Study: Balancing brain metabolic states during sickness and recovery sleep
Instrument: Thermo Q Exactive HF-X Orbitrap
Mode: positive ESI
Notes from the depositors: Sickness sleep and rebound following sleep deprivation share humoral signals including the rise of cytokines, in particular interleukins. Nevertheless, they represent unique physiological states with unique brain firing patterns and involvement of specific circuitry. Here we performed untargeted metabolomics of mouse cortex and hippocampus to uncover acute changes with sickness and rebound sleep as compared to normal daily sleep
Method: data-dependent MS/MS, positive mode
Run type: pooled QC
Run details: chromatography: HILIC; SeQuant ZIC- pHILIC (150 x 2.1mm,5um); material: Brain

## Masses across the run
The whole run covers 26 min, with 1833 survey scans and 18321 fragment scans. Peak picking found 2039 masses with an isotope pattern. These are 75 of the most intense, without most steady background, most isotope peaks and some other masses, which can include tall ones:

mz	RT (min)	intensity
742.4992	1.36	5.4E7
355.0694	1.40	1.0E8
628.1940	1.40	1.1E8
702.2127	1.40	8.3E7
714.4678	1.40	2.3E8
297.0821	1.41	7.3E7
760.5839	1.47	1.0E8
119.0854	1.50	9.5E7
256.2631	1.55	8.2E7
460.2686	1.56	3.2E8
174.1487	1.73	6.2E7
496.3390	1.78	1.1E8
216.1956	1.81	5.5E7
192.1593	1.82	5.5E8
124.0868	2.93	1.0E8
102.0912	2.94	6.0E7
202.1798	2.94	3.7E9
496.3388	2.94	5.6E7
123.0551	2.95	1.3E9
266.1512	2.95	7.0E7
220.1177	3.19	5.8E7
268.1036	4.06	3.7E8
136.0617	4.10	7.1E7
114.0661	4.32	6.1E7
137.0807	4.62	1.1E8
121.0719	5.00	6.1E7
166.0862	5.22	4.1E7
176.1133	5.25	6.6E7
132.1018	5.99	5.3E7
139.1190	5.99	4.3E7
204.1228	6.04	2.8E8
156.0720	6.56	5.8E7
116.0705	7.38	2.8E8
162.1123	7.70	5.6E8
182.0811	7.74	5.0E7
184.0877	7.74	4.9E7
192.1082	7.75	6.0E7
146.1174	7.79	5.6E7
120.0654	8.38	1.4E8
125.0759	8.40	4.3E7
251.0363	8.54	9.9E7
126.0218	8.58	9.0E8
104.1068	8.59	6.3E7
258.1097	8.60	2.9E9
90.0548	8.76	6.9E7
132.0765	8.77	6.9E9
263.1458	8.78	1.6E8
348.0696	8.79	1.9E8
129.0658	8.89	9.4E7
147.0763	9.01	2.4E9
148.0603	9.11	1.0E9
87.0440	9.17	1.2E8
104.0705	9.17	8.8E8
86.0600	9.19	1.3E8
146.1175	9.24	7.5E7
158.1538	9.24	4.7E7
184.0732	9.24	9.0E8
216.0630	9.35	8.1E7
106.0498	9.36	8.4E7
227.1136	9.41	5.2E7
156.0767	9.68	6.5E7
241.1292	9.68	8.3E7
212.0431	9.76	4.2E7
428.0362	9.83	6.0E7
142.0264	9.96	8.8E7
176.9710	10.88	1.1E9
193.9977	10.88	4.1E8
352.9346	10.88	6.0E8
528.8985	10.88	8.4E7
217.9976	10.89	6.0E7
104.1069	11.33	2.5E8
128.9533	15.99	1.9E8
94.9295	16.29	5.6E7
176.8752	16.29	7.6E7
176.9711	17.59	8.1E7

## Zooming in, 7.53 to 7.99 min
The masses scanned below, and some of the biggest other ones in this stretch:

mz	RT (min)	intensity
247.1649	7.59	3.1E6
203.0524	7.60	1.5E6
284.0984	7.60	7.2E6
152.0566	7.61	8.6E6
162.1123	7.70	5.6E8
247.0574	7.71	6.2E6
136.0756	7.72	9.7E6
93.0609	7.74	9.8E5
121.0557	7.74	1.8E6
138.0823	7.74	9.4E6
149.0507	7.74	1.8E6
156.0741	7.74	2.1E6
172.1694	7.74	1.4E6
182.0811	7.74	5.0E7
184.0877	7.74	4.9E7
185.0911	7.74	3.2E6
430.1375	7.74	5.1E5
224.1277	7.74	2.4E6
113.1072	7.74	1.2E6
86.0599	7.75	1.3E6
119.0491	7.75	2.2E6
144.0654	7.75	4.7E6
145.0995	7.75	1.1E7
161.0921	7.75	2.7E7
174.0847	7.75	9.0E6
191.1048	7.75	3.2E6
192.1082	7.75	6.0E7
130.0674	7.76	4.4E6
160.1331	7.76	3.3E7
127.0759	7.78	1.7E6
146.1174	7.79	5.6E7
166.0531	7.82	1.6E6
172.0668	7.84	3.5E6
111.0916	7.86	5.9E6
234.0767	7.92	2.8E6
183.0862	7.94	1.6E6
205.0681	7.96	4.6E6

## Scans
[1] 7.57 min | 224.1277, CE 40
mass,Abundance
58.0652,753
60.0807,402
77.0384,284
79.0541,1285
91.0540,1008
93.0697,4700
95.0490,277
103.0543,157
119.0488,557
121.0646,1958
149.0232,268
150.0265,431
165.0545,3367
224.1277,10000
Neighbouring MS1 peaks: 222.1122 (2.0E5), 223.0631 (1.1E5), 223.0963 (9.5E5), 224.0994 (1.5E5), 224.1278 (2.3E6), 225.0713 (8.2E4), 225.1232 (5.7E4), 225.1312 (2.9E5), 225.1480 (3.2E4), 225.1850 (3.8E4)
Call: Ion formula C12H18NO3+; adduct and structure open.
Chance of each structure for C12H18NO3 [M]+:
tyrosine betaine, C[N+](C)(C)C(Cc1ccc(O)cc1)C(=O)O: 0.10
C[N+](C)(C)CC(OC(=O)O)c1ccccc1 (in silico): 0.05
none of these: 0.85
Peaks:
58.0652: C3H8N+
60.0807: C3H10N+
77.0384: C6H5+
79.0541: C6H7+
91.0540: C7H7+
93.0697: C7H9+
95.0490: C6H7O+
119.0488: C8H7O+
121.0646: C8H9O+
165.0545: C9H9O3+ loss of C3H9N
224.1277: C12H18NO3+ (precursor)

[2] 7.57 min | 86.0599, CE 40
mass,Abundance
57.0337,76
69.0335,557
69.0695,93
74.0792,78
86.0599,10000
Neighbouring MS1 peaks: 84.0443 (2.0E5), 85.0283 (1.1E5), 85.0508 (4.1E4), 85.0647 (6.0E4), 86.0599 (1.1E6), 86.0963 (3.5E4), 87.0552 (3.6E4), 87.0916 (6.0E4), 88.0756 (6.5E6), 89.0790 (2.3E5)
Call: Ion formula C4H8NO+; adduct and structure open.
Peaks:
57.0337: C3H5O+ loss of CH3N
69.0335: C4H5O+ loss of NH3
86.0599: C4H8NO+ (precursor)

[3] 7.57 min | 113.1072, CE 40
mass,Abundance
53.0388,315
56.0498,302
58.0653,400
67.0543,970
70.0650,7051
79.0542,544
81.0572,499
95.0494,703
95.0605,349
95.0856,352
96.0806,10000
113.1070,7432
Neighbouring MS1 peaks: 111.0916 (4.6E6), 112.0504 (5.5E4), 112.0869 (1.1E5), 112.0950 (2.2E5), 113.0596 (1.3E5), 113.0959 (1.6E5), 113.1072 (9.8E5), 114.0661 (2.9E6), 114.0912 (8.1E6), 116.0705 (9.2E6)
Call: Ion formula C6H13N2+; adduct and structure open.
Peaks:
58.0653: C3H8N+ loss of C3H5N
67.0543: C5H7+ loss of CH6N2
70.0650: C4H8N+ loss of C2H5N
96.0806: C6H10N+ loss of NH3
113.1070: C6H13N2+ (precursor)

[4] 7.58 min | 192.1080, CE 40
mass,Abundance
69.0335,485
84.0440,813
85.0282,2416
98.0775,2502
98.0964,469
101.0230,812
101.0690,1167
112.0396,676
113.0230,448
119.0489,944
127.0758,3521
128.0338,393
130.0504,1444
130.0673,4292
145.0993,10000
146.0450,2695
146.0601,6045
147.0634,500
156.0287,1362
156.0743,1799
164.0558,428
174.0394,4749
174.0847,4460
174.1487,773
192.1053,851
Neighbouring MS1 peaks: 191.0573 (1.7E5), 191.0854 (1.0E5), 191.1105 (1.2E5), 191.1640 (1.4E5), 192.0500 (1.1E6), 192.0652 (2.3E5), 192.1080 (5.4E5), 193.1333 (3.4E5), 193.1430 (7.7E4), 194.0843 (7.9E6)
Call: No confident match or formula. The spectrum may be mixed.

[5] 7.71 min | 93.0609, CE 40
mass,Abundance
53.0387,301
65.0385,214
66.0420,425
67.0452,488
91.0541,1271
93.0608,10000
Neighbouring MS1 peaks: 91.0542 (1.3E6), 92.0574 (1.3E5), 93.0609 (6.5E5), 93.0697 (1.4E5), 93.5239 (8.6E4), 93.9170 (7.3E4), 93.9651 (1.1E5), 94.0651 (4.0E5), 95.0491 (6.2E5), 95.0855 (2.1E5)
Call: Not annotated.

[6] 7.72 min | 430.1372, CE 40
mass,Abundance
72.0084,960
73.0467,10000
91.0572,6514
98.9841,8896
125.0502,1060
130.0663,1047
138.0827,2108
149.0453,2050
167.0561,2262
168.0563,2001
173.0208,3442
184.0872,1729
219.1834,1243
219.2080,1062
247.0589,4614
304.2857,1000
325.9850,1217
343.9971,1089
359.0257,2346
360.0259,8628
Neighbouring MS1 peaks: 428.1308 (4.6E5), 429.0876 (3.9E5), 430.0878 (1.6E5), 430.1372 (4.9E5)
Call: Fragments with one fitting formula: 167.0561 C6H7N4O2+, 149.0453 C6H5N4O+, 72.0084 C2H2NO2+.

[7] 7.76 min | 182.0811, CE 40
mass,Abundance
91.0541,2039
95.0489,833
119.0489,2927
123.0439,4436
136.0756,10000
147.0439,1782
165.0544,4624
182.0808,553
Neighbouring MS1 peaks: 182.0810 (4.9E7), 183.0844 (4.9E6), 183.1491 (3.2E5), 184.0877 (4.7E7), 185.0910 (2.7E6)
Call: Ion formula C9H12NO3+; adduct and structure open. Class: Carboxylic acids and derivatives.
Peaks:
91.0541: C7H7+ loss of C2H5NO3
95.0489: C6H7O+ loss of C3H5NO2
119.0489: C8H7O+ loss of CH5NO2
123.0439: C7H7O2+ loss of C2H5NO
136.0756: C8H10NO+ loss of CH2O2
147.0439: C9H7O2+ loss of H2O + NH3
165.0544: C9H9O3+ loss of NH3
182.0808: C9H12NO3+ (precursor)

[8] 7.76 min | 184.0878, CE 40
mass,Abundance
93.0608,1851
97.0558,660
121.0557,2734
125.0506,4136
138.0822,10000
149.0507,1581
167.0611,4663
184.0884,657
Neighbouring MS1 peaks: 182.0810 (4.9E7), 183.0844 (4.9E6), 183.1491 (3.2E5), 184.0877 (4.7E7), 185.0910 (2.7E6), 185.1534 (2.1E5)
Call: Ion formula C9H12NO3+; adduct and structure open. The selected precursor is its M+2 isotope peak.

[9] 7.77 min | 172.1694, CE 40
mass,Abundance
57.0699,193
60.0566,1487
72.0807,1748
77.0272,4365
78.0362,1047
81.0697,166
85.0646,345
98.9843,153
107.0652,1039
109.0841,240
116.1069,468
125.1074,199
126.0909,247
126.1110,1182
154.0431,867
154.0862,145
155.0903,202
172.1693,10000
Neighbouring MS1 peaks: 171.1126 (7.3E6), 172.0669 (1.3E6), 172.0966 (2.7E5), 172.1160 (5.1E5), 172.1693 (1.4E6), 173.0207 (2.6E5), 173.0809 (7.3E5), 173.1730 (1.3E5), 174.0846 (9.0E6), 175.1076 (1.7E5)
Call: Ion formula C10H22NO+; adduct and structure open. The spectrum may be mixed.

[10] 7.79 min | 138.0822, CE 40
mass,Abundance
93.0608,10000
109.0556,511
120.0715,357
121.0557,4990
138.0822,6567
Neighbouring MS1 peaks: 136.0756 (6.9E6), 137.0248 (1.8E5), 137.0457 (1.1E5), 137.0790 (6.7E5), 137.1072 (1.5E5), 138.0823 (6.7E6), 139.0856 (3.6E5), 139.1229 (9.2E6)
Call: Ion formula C8H10NO+; adduct and structure open. The selected precursor is its M+2 isotope peak.

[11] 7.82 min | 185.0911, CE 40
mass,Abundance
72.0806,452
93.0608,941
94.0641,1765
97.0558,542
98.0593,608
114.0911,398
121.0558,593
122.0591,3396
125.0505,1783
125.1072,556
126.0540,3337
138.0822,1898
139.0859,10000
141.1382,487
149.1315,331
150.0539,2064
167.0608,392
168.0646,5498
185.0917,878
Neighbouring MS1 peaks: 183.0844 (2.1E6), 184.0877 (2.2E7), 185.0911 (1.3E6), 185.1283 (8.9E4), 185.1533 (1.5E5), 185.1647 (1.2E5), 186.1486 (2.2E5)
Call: Likely formula C8H12N2O3 ([M+H]+, ion C8H13N2O3+).
Peaks:
72.0806: C4H10N+
94.0641: C6H8N+ loss of C2H5NO3
98.0593: C5H8NO+ loss of C3H5NO2
122.0591: C7H8NO+ loss of CH5NO2
126.0540: C6H8NO2+ loss of C2H5NO
139.0859: C7H11N2O+ loss of CH2O2
150.0539: C8H8NO2+ loss of H2O + NH3
168.0646: C8H10NO3+ loss of NH3
185.0917: C8H13N2O3+ (precursor)

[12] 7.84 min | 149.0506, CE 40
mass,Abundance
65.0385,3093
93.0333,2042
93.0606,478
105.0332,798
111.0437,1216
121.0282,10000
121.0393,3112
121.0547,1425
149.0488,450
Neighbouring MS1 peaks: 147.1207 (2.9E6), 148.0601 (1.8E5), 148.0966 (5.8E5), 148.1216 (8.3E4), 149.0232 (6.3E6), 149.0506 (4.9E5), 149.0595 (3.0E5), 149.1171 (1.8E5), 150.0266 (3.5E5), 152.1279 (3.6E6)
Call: No annotation. The spectrum may be mixed.

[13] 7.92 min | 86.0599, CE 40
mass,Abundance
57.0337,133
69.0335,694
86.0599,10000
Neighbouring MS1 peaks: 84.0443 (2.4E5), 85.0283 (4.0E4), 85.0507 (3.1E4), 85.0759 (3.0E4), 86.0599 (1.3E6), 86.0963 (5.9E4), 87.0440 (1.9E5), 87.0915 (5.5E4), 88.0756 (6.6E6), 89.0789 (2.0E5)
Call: Ion formula C4H8NO+; adduct and structure open. This scan alone may not settle the call.
Peaks:
57.0337: C3H5O+ loss of CH3N
69.0335: C4H5O+ loss of NH3
86.0599: C4H8NO+ (precursor)

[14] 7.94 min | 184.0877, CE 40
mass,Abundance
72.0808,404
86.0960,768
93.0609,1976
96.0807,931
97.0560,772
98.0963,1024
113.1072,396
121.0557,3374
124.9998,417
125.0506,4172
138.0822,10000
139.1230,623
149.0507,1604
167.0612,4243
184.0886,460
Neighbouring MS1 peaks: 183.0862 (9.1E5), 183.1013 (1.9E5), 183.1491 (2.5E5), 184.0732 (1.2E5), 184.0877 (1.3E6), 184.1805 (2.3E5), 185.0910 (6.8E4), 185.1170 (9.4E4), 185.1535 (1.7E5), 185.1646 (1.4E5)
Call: Ion formula C9H12NO3+; adduct and structure open. The selected precursor is its M+2 isotope peak.

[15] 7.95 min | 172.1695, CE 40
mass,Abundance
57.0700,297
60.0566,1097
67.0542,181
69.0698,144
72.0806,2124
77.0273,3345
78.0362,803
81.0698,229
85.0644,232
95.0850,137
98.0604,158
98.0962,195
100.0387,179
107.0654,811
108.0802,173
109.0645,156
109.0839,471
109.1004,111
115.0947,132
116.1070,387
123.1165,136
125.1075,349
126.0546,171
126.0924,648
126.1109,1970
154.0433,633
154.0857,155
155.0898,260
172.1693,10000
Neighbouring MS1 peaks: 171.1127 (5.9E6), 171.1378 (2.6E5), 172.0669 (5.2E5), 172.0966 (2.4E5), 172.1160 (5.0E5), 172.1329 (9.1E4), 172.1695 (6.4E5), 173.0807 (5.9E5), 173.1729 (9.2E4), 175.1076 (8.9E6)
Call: Ion formula C10H22NO+; adduct and structure open. The spectrum may be mixed.

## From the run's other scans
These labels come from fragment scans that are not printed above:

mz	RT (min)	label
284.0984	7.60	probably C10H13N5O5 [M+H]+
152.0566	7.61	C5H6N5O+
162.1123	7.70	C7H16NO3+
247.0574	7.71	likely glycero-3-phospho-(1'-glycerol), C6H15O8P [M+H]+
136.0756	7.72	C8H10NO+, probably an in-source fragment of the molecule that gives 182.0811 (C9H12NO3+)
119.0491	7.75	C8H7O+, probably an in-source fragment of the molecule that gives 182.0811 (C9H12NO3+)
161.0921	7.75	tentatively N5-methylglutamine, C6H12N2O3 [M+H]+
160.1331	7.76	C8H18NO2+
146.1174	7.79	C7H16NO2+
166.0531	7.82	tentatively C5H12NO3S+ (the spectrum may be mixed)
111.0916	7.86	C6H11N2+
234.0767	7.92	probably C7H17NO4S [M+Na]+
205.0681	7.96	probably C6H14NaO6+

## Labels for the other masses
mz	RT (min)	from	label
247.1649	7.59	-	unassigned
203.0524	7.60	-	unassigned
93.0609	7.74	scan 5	unassigned
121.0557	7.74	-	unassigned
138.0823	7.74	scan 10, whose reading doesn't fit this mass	unassigned
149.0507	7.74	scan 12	unassigned
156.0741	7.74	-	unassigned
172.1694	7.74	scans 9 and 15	probably C10H22NO+ (the spectrum may be mixed)
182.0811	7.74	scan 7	C9H12NO3+
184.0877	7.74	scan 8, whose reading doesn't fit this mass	unassigned
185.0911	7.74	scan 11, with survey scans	probably an isotope peak of 184.0877, and not the ion that its scan alone suggests
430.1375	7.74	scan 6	unassigned
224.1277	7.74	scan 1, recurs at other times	C12H18NO3+ (perhaps background, or a peak's tail)
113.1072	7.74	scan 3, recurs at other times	C6H13N2+ (perhaps background, or a peak's tail)
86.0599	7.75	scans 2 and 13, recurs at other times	C4H8NO+ (perhaps background, or a peak's tail)
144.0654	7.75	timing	probably [M+H-NH3]+ of the molecule that gives 161.0921 (tentatively N5-methylglutamine)
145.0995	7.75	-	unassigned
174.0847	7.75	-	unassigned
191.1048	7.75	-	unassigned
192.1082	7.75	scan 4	unassigned
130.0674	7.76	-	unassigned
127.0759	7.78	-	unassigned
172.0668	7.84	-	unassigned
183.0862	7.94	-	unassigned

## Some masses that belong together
- At 7.75 min, 2 masses probably come from one molecule, tentatively N5-methylglutamine (C6H12N2O3): 161.0921 [M+H]+ and 144.0654 [M+H-NH3]+.